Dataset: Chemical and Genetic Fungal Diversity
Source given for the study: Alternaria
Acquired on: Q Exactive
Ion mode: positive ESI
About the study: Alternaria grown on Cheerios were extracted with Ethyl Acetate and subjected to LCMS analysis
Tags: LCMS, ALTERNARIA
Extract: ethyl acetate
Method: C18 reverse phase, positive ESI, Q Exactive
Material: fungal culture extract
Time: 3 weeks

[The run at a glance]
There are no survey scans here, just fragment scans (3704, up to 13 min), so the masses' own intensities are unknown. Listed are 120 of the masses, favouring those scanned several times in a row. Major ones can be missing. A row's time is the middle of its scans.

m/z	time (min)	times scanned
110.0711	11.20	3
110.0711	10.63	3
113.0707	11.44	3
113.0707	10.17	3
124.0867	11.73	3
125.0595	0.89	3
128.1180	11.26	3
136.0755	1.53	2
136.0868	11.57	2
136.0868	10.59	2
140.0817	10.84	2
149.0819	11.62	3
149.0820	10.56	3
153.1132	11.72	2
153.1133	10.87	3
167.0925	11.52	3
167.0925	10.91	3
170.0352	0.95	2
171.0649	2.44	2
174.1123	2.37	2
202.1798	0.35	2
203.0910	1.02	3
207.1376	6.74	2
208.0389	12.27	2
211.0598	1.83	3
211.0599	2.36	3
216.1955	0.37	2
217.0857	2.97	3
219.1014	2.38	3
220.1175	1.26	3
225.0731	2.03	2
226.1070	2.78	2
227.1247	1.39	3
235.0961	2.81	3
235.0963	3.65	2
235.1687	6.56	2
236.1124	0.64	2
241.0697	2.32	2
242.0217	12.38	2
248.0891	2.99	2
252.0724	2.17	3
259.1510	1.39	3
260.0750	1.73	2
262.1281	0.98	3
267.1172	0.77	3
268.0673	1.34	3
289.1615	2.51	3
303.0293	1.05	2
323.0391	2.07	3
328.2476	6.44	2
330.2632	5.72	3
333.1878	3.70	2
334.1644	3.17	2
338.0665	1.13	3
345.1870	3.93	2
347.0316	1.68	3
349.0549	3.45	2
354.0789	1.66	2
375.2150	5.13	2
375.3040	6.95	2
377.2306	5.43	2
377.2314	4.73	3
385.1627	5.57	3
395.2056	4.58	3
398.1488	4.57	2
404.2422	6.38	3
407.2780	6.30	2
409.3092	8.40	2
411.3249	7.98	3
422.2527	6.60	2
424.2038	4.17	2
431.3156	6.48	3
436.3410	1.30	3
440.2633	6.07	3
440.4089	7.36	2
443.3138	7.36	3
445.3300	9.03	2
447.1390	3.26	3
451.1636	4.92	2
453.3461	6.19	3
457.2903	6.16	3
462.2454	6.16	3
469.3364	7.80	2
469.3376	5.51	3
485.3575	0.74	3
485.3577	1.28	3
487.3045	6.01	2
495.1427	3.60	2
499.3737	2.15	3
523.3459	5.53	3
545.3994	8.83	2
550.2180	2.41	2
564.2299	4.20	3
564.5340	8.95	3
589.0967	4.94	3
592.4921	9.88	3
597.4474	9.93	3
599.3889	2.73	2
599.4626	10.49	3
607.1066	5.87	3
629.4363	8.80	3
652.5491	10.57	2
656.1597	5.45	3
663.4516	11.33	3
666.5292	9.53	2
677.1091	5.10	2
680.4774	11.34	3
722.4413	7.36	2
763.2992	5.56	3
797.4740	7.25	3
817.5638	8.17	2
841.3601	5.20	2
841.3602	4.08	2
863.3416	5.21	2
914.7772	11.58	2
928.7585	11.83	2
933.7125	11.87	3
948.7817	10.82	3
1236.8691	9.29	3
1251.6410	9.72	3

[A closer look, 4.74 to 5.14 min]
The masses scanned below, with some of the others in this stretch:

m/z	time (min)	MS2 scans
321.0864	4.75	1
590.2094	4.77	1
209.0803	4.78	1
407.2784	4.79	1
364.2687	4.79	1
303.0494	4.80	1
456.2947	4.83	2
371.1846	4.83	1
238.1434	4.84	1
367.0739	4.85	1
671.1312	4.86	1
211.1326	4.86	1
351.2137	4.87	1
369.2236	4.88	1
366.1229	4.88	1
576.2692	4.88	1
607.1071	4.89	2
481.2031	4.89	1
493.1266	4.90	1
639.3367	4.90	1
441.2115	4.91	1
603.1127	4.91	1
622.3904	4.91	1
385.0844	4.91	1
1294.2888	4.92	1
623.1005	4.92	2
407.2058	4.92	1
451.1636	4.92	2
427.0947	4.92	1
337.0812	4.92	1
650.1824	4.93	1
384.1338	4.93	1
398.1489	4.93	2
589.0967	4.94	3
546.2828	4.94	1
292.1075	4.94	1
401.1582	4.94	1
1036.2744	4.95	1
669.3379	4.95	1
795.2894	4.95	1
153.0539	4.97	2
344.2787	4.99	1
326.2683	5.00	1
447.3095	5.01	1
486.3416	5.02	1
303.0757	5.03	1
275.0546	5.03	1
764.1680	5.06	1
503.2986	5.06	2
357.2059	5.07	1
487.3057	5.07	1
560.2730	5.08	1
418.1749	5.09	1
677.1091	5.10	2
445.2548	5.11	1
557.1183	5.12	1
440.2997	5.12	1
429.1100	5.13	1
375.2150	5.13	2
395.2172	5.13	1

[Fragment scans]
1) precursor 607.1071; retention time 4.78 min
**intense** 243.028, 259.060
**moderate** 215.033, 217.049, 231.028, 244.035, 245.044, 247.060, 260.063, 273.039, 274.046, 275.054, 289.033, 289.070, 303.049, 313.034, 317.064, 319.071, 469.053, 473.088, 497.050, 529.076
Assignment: Tentatively Xanthoepocin 130120, COC12OC1(C13OC1(OC)C(=O)c1cc4cc(C)oc(=O)c4c(O)c1C3O)C(O)c1c(cc3cc(C)oc(=O)c3c1O)C2=O or a related isomer (C30H22O14, [M+H]+). Likely class: Naphthopyrans.
Fragment ions:
m/z 215.033 C12H7O4+
m/z 217.049 C12H9O4+
m/z 231.028 C12H7O5+
m/z 243.028 C13H7O5+
m/z 245.044 C13H9O5+
m/z 247.060 C13H11O5+
m/z 259.060 C14H11O5+
m/z 273.039 C14H9O6+
m/z 274.046 C14H10O6+•
m/z 275.054 C14H11O6+
m/z 289.033 C14H9O7+
m/z 289.070 C15H13O6+
m/z 303.049 C15H11O7+
m/z 313.034 C16H9O7+
m/z 317.064 C16H13O7+
m/z 529.076 C28H17O11+

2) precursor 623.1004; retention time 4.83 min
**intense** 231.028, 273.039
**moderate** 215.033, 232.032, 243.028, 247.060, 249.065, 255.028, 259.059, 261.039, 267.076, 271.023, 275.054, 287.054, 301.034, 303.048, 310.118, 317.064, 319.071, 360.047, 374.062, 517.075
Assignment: Tentative composition C30H23O15+. This scan alone may not settle the call.
Fragment ions:
m/z 215.033 C12H7O4+
m/z 231.028 C12H7O5+
m/z 243.028 C13H7O5+
m/z 247.060 C13H11O5+
m/z 259.059 C14H11O5+
m/z 261.039 C13H9O6+
m/z 273.039 C14H9O6+
m/z 275.054 C14H11O6+
m/z 287.054 C15H11O6+
m/z 301.034 C15H9O7+
m/z 317.064 C16H13O7+
m/z 517.075 C27H17O11+
Ranked candidates for C30H22O15 [M+H]+:
COC12OC1(C13OC1(OC)C(=O)c1c(c(O)c4c(=O)oc(C)cc4c1O)C3O)C(O)c1c(cc3cc(C)oc(=O)c3c1O)C2=O (in silico), p=0.07
COC12OC1(C13OC1(OC)C(=O)c1cc4cc(CO)oc(=O)c4c(O)c1C3O)C(O)c1c(cc3cc(C)oc(=O)c3c1O)C2=O (in silico), p=0.06
not listed, p=0.87

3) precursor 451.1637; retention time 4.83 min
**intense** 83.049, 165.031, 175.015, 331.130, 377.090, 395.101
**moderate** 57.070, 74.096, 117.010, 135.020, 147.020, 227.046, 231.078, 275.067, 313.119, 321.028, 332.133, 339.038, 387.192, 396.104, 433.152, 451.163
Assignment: Tentative composition C19H33O8P2+.
Fragment ions:
m/z 57.070 C4H9+
m/z 83.049 C5H7O+
m/z 135.020 C4H8O3P+
m/z 147.020 C5H8O3P+
m/z 165.031 C5H10O4P+
m/z 175.015 C6H8O4P+
m/z 227.046 C10H12O4P+
m/z 231.078 C10H16O4P+
m/z 313.119 C15H22O5P+
m/z 321.028 C11H15O7P2+
m/z 339.038 C11H17O8P2+
m/z 377.090 C15H23O7P2+
m/z 395.101 C15H25O8P2+
m/z 433.152 C19H31O7P2+
m/z 451.163 C19H33O8P2+ (precursor)

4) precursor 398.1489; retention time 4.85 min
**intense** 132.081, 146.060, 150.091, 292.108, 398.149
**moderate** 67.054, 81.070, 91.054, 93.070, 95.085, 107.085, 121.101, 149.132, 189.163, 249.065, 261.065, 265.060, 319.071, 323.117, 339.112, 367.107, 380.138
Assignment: Tentatively benzomalvin E, CN1C(=O)c2ccccc2-n2c(nc3ccccc3c2=O)C1C(O)c1ccccc1 or a related isomer (C24H19N3O3, [M+H]+). Likely class: Pyrimidodiazepines.
Fragment ions:
m/z 67.054 C5H7+
m/z 81.070 C6H9+
m/z 91.054 C7H7+
m/z 93.070 C7H9+
m/z 95.085 C7H11+
m/z 107.085 C8H11+
m/z 132.081 C9H10N+
m/z 146.060 C9H8NO+
m/z 150.091 C9H12NO+
m/z 249.065 C15H9N2O2+
m/z 261.065 C16H9N2O2+
m/z 265.060 C15H9N2O3+
m/z 292.108 C17H14N3O2+
m/z 323.117 C22H15N2O+
m/z 339.112 C22H15N2O2+
m/z 367.107 C23H15N2O3+
m/z 380.138 C24H18N3O2+
m/z 398.149 C24H20N3O3+ (precursor)
Ranked candidates for C24H19N3O3 [M+H]+:
benzomalvin E, CN1C(=O)c2ccccc2-n2c(nc3ccccc3c2=O)C1C(O)c1ccccc1, p=0.41
not listed, p=0.59

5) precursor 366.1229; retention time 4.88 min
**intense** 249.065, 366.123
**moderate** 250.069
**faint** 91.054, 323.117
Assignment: Tentative composition C23H16N3O2+. This ion alone may not settle the call.
Fragment ions:
m/z 249.065 C15H9N2O2+
m/z 366.123 C23H16N3O2+ (precursor)

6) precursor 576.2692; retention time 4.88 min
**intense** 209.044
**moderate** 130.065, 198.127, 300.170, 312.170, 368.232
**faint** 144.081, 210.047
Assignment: Small ions: 130.065 C9H8N+. Commonly read as 130.065 (indole methylene), though other structures fit. Candidate ion formulas, none certain: C32H38N3O7+, score 0.33. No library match.

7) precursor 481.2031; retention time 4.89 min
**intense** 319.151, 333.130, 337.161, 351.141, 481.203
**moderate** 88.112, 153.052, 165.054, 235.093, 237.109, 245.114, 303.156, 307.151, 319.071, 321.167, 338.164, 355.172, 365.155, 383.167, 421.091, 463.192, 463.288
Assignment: Neutral losses: H2O to 463.192, C6H10O5 to 319.151. Small ions: 88.112 C5H14N+. No confident formula. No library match.

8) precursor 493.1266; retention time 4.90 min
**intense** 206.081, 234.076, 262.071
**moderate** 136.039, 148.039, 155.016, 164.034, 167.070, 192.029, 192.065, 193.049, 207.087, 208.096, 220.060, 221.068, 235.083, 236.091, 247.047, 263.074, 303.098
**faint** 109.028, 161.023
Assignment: Reads as calcium adduct ion (CaC18H31NO10S+).

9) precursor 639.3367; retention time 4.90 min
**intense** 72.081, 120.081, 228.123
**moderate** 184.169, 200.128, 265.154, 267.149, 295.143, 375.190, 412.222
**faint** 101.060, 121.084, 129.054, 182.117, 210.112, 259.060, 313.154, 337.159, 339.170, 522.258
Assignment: Small ions: 120.081 C8H10N+, 72.081 C4H10N+. Commonly read as 120.081 (phenylalanine immonium), though other structures fit. No confident formula. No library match.

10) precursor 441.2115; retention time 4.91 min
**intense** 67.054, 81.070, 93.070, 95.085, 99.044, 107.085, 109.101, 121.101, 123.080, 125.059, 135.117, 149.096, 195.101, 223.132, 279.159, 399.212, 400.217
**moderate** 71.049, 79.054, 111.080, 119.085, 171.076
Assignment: Tentative composition C22H33O9+. This spectrum alone may not be enough to confirm it.
Fragment ions:
m/z 67.054 C5H7+
m/z 71.049 C4H7O+
m/z 79.054 C6H7+
m/z 81.070 C6H9+
m/z 93.070 C7H9+
m/z 95.085 C7H11+
m/z 99.044 C5H7O2+
m/z 107.085 C8H11+
m/z 109.101 C8H13+
m/z 111.080 C7H11O+
m/z 119.085 C9H11+
m/z 121.101 C9H13+
m/z 123.080 C8H11O+
m/z 125.059 C7H9O2+
m/z 135.117 C10H15+
m/z 149.096 C10H13O+
m/z 195.101 C11H15O3+
m/z 223.132 C13H19O3+
m/z 279.159 C16H23O4+

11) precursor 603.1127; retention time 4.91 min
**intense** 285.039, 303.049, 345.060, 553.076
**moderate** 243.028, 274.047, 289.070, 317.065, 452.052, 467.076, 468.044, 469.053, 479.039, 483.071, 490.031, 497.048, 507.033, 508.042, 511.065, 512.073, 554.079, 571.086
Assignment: Ion C31H23O13+, likely [M+H]+ of C31H22O13; structure open.
Fragment ions:
m/z 243.028 C13H7O5+
m/z 274.047 C14H10O6+•
m/z 285.039 C15H9O6+
m/z 289.070 C15H13O6+
m/z 303.049 C15H11O7+
m/z 317.065 C16H13O7+
m/z 345.060 C17H13O8+
m/z 467.076 C27H15O8+
m/z 483.071 C27H15O9+
m/z 511.065 C28H15O10+
m/z 512.073 C28H16O10+•
m/z 553.076 C30H17O11+
m/z 571.086 C30H19O12+

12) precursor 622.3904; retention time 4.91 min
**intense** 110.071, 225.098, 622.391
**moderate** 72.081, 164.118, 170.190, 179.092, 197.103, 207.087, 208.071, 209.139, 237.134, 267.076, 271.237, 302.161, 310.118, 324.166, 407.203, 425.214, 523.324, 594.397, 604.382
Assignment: Composition C30H52N7O7+; not identified further. Likely class: Carboxylic acids and derivatives.
Fragment ions:
m/z 72.081 C4H10N+
m/z 110.071 C5H8N3+
m/z 164.118 C9H14N3+
m/z 170.190 C11H24N+
m/z 179.092 C8H11N4O+
m/z 197.103 C8H13N4O2+
m/z 207.087 C9H11N4O2+
m/z 208.071 C9H10N3O3+
m/z 209.139 C10H17N4O+
m/z 225.098 C9H13N4O3+
m/z 237.134 C11H17N4O2+
m/z 267.076 C15H11N2O3+
m/z 271.237 C15H31N2O2+
m/z 302.161 C15H20N5O2+
m/z 310.118 C17H16N3O3+
m/z 324.166 C14H22N5O4+
m/z 407.203 C18H27N6O5+
m/z 425.214 C18H29N6O6+
m/z 523.324 C25H43N6O6+
m/z 594.397 C29H52N7O6+
m/z 604.382 C30H50N7O6+
m/z 622.391 C30H52N7O7+ (precursor)

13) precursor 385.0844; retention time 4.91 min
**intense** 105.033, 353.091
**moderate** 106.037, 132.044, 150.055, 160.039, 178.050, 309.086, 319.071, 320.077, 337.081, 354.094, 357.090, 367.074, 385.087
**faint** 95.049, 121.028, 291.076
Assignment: Ion C19H17N2O5S+, likely [M+H]+ of C19H16N2O5S; structure open.
Fragment ions:
m/z 95.049 C6H7O+
m/z 105.033 C7H5O+
m/z 132.044 C8H6NO+
m/z 150.055 C8H8NO2+
m/z 160.039 C9H6NO2+
m/z 178.050 C9H8NO3+
m/z 291.076 C17H11N2O3+
m/z 309.086 C17H13N2O4+
m/z 319.071 C18H11N2O4+
m/z 337.081 C18H13N2O5+
m/z 357.090 C18H17N2O4S+
m/z 367.074 C19H15N2O4S+
m/z 385.087 C19H17N2O5S+ (precursor)

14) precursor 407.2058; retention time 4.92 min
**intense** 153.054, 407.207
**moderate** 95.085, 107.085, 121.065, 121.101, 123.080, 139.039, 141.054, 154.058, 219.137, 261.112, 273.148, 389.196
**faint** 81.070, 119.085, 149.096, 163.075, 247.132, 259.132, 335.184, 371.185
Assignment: Tentative composition C22H31O7+. This ion alone may not settle the call.
Fragment ions:
m/z 81.070 C6H9+
m/z 95.085 C7H11+
m/z 107.085 C8H11+
m/z 119.085 C9H11+
m/z 121.065 C8H9O+
m/z 121.101 C9H13+
m/z 123.080 C8H11O+
m/z 139.039 C7H7O3+
m/z 141.054 C7H9O3+
m/z 149.096 C10H13O+
m/z 153.054 C8H9O3+
m/z 163.075 C10H11O2+
m/z 219.137 C14H19O2+
m/z 247.132 C15H19O3+
m/z 259.132 C16H19O3+
m/z 261.112 C15H17O4+
m/z 273.148 C17H21O3+
m/z 335.184 C19H27O5+
m/z 371.185 C22H27O5+
m/z 389.196 C22H29O6+
m/z 407.207 C22H31O7+ (precursor)

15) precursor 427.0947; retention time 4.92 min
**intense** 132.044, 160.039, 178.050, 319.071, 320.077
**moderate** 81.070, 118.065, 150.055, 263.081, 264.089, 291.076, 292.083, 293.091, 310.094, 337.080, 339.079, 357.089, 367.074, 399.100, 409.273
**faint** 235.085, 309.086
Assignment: Neutral losses: CO to 399.100, C2H4O2 to 367.074. Small ions: 118.065 C8H8N+, 81.070 C6H9+. Candidate ion formulas, none certain: C21H19N2O6S+, score 0.48. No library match.

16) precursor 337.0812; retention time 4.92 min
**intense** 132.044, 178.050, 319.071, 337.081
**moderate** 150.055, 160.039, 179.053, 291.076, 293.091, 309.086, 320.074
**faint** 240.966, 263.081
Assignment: Composition C18H13N2O5+; not identified further.
Fragment ions:
m/z 132.044 C8H6NO+
m/z 150.055 C8H8NO2+
m/z 160.039 C9H6NO2+
m/z 178.050 C9H8NO3+
m/z 263.081 C16H11N2O2+
m/z 291.076 C17H11N2O3+
m/z 293.091 C17H13N2O3+
m/z 309.086 C17H13N2O4+
m/z 319.071 C18H11N2O4+
m/z 337.081 C18H13N2O5+ (precursor)

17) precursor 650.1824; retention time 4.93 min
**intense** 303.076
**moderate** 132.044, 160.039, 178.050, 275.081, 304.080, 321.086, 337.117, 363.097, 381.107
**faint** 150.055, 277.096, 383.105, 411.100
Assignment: Candidate ion formulas, none certain: C29H36N3O10S2+, score 0.15. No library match.

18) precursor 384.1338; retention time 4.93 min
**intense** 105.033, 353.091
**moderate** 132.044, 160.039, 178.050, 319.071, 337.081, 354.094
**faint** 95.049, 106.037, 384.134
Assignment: Ion C23H18N3O3+, likely [M+H]+ of C23H17N3O3; structure open.
Fragment ions:
m/z 105.033 C7H5O+
m/z 132.044 C8H6NO+
m/z 160.039 C9H6NO2+
m/z 178.050 C9H8NO3+
m/z 353.091 C22H13N2O3+
m/z 384.134 C23H18N3O3+ (precursor)
Ranked candidates for C23H17N3O3 [M+H]+:
O=C(Nc1c(C(=O)Nc2ccccc2)c2ccccc2[nH]c1=O)c1ccccc1, p=0.29
not listed, p=0.71

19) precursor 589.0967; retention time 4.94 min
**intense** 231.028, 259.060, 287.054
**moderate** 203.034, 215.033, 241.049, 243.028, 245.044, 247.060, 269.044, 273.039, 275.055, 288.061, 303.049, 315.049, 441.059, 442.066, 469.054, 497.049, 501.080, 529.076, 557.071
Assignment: Appears at about the same time as scan 1, and the two masses fit one molecule, C30H22O14, as [M+H]+ there and [M+H-H2O]+ here. The ion is then C30H21O13+.
Fragment ions:
m/z 203.034 C11H7O4+
m/z 215.033 C12H7O4+
m/z 231.028 C12H7O5+
m/z 241.049 C14H9O4+
m/z 243.028 C13H7O5+
m/z 245.044 C13H9O5+
m/z 247.060 C13H11O5+
m/z 259.060 C14H11O5+
m/z 269.044 C15H9O5+
m/z 273.039 C14H9O6+
m/z 275.055 C14H11O6+
m/z 287.054 C15H11O6+
m/z 303.049 C15H11O7+
m/z 315.049 C16H11O7+
m/z 441.059 C25H13O8+
m/z 501.080 C27H17O10+
m/z 529.076 C28H17O11+
m/z 557.071 C29H17O12+

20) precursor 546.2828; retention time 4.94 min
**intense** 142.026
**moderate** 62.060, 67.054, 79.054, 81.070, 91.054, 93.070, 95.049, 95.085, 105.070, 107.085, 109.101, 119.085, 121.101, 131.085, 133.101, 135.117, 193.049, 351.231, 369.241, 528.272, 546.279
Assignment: Ion C26H45NO9P+, likely [M+H]+ of C26H44NO9P; structure open. Likely class: Organic phosphoric acids and derivatives.
Fragment ions:
m/z 62.060 C2H8NO+
m/z 67.054 C5H7+
m/z 79.054 C6H7+
m/z 81.070 C6H9+
m/z 91.054 C7H7+
m/z 93.070 C7H9+
m/z 95.049 C6H7O+
m/z 95.085 C7H11+
m/z 105.070 C8H9+
m/z 107.085 C8H11+
m/z 109.101 C8H13+
m/z 119.085 C9H11+
m/z 121.101 C9H13+
m/z 131.085 C10H11+
m/z 133.101 C10H13+
m/z 135.117 C10H15+
m/z 142.026 C2H9NO4P+
m/z 193.049 C10H9O4+
m/z 351.231 C24H31O2+
m/z 369.241 C24H33O3+
m/z 528.272 C26H43NO8P+
m/z 546.279 C26H45NO9P+ (precursor)

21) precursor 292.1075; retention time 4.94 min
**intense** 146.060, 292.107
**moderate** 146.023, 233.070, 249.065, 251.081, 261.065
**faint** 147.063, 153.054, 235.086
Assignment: Composition C17H14N3O2+; not identified further.
Fragment ions:
m/z 146.060 C9H8NO+
m/z 233.070 C15H9N2O+
m/z 235.086 C15H11N2O+
m/z 249.065 C15H9N2O2+
m/z 251.081 C15H11N2O2+
m/z 261.065 C16H9N2O2+
m/z 292.107 C17H14N3O2+ (precursor)

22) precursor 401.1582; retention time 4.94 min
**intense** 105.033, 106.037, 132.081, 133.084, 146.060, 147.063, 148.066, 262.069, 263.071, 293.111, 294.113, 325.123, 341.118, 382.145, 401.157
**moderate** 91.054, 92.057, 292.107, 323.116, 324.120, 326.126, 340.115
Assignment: Composition C22H25O7+; not identified further. This scan alone may not settle the call. Some main peaks are unassigned, so the spectrum may be mixed.

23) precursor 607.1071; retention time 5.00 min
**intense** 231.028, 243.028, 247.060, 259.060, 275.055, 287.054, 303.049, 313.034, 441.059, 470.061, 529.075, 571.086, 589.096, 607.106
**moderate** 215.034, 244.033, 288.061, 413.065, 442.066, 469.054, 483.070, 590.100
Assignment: C30H22O14, [M+H]+: Xanthoepocin 130120 or an isomer (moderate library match). COC12OC1(C13OC1(OC)C(=O)c1cc4cc(C)oc(=O)c4c(O)c1C3O)C(O)c1c(cc3cc(C)oc(=O)c3c1O)C2=O.
Fragment ions:
m/z 215.034 C12H7O4+
m/z 231.028 C12H7O5+
m/z 243.028 C13H7O5+
m/z 247.060 C13H11O5+
m/z 259.060 C14H11O5+
m/z 275.055 C14H11O6+
m/z 287.054 C15H11O6+
m/z 303.049 C15H11O7+
m/z 313.034 C16H9O7+
m/z 413.065 C24H13O7+
m/z 441.059 C25H13O8+
m/z 442.066 C25H14O8+•
m/z 470.061 C26H14O9+•
m/z 571.086 C30H19O12+
m/z 589.096 C30H21O13+
m/z 607.106 C30H23O14+ (precursor)

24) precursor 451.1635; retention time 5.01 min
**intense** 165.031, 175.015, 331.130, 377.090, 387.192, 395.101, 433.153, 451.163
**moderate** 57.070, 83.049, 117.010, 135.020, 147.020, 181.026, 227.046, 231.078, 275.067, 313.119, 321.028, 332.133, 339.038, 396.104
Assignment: Tentative composition C19H33O8P2+.
Fragment ions:
m/z 57.070 C4H9+
m/z 83.049 C5H7O+
m/z 135.020 C4H8O3P+
m/z 147.020 C5H8O3P+
m/z 165.031 C5H10O4P+
m/z 175.015 C6H8O4P+
m/z 181.026 C5H10O5P+
m/z 227.046 C10H12O4P+
m/z 231.078 C10H16O4P+
m/z 313.119 C15H22O5P+
m/z 321.028 C11H15O7P2+
m/z 339.038 C11H17O8P2+
m/z 377.090 C15H23O7P2+
m/z 395.101 C15H25O8P2+
m/z 433.153 C19H31O7P2+
m/z 451.163 C19H33O8P2+ (precursor)

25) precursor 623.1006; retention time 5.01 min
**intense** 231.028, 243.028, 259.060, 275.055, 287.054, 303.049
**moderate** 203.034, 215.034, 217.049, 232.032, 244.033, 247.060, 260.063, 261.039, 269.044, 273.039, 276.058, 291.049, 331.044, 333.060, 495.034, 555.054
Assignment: Ion C30H23O15+, likely [M+H]+ of C30H22O15; structure open.
Fragment ions:
m/z 203.034 C11H7O4+
m/z 215.034 C12H7O4+
m/z 217.049 C12H9O4+
m/z 231.028 C12H7O5+
m/z 243.028 C13H7O5+
m/z 247.060 C13H11O5+
m/z 259.060 C14H11O5+
m/z 261.039 C13H9O6+
m/z 269.044 C15H9O5+
m/z 273.039 C14H9O6+
m/z 275.055 C14H11O6+
m/z 287.054 C15H11O6+
m/z 291.049 C14H11O7+
m/z 303.049 C15H11O7+
m/z 331.044 C16H11O8+
m/z 333.060 C16H13O8+
m/z 555.054 C29H15O12+
Ranked candidates for C30H22O15 [M+H]+:
COC12OC1(C13OC1(OC)C(=O)c1c(c(O)c4c(=O)oc(C)cc4c1O)C3O)C(O)c1c(cc3cc(C)oc(=O)c3c1O)C2=O (in silico), p=0.11
COC12OC1(C13OC1(OC)C(=O)c1cc4cc(CO)oc(=O)c4c(O)c1C3O)C(O)c1c(cc3cc(C)oc(=O)c3c1O)C2=O (in silico), p=0.09
not listed, p=0.80

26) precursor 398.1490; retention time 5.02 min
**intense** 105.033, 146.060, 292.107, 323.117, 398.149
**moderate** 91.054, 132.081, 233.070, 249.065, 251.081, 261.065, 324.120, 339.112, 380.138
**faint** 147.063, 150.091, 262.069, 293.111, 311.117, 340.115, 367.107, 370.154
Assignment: [M+H]+ of C24H19N3O3, probably benzomalvin E, CN1C(=O)c2ccccc2-n2c(nc3ccccc3c2=O)C1C(O)c1ccccc1. Likely class: Pyrimidodiazepines.
Fragment ions:
m/z 91.054 C7H7+ benzyl/tropylium
m/z 105.033 C7H5O+ benzoyl
m/z 132.081 C9H10N+
m/z 146.060 C9H8NO+
m/z 150.091 C9H12NO+
m/z 233.070 C15H9N2O+
m/z 249.065 C15H9N2O2+
m/z 251.081 C15H11N2O2+
m/z 261.065 C16H9N2O2+
m/z 292.107 C17H14N3O2+ from *C1c2nc3ccccc3c(=O)n2-c2ccccc2C(=O)N1C
m/z 311.117 C21H15N2O+
m/z 323.117 C22H15N2O+
m/z 339.112 C22H15N2O2+
m/z 367.107 C23H15N2O3+
m/z 370.154 C23H20N3O2+
m/z 380.138 C24H18N3O2+
m/z 398.149 C24H20N3O3+ (precursor)
Ranked candidates for C24H19N3O3 [M+H]+:
benzomalvin E, CN1C(=O)c2ccccc2-n2c(nc3ccccc3c2=O)C1C(O)c1ccccc1, p=0.72
not listed, p=0.28

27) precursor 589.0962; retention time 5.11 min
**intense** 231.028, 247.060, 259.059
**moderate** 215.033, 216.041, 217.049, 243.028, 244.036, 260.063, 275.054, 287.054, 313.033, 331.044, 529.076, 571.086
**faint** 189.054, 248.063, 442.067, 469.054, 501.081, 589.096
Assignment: This mass peaks at the same time as that of scan 1, and the two masses fit one molecule, C30H22O14, as [M+H]+ there and [M+H-H2O]+ here. The ion is then C30H21O13+.
Fragment ions:
m/z 215.033 C12H7O4+
m/z 217.049 C12H9O4+
m/z 231.028 C12H7O5+
m/z 243.028 C13H7O5+
m/z 247.060 C13H11O5+
m/z 259.059 C14H11O5+
m/z 275.054 C14H11O6+
m/z 287.054 C15H11O6+
m/z 313.033 C16H9O7+
m/z 331.044 C16H11O8+
m/z 501.081 C27H17O10+
m/z 529.076 C28H17O11+
m/z 571.086 C30H19O12+
m/z 589.096 C30H21O13+ (precursor)

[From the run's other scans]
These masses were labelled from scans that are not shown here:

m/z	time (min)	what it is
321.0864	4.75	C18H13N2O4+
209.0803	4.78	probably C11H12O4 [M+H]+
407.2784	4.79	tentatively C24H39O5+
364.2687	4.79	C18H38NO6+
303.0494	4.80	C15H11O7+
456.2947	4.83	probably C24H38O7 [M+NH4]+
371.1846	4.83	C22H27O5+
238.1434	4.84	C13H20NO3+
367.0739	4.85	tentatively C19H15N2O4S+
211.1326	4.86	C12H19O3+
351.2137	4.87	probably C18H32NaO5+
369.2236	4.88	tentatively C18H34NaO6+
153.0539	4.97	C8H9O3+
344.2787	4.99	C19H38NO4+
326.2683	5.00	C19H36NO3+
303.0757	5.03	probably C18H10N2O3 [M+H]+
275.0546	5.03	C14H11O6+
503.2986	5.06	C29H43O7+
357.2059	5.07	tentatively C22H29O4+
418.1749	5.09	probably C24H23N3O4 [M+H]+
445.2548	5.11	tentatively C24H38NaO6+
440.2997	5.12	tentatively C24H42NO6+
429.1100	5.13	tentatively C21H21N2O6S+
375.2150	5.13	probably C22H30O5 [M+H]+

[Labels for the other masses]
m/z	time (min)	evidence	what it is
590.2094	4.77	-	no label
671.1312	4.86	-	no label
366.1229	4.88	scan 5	tentatively C23H16N3O2+
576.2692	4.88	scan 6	no label
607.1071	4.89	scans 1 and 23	tentatively Xanthoepocin 130120 or an isomer, C30H22O14 [M+H]+
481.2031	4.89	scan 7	no label
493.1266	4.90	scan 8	probably a calcium adduct ion
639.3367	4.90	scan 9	no label
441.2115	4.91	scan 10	tentatively C22H33O9+
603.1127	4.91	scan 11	probably C31H22O13 [M+H]+
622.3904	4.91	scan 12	C30H52N7O7+
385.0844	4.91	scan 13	probably C19H16N2O5S [M+H]+
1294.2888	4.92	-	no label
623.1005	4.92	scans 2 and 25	probably C30H22O15 [M+H]+
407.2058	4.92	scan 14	tentatively C22H31O7+
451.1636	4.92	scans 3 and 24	tentatively C19H33O8P2+
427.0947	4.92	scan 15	no label
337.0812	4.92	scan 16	C18H13N2O5+
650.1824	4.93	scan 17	no label
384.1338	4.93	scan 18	probably C23H17N3O3 [M+H]+
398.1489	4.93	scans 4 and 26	likely benzomalvin E, C24H19N3O3 [M+H]+
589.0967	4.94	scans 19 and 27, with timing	probably [M+H-H2O]+ of the molecule that gives 607.1071 (tentatively Xanthoepocin 130120 or an isomer)
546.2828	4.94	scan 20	probably C26H44NO9P [M+H]+
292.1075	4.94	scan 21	C17H14N3O2+
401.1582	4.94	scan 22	probably C22H25O7+ (the spectrum may be mixed)
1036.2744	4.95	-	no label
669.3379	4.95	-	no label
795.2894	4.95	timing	probably [2M+H]+ of the molecule that gives 398.1489 (likely benzomalvin E)
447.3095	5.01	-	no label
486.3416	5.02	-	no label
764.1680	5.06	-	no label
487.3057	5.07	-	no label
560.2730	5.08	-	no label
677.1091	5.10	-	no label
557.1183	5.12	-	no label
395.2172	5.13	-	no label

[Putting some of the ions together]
- At 4.89 min, 2 masses probably come from one molecule, tentatively Xanthoepocin 130120 or an isomer (C30H22O14): 607.1071 [M+H]+ and 589.0967 [M+H-H2O]+.
- At 4.93 min, 2 masses probably come from one molecule, likely benzomalvin E (C24H19N3O3): 398.1489 [M+H]+ and 795.2894 [2M+H]+.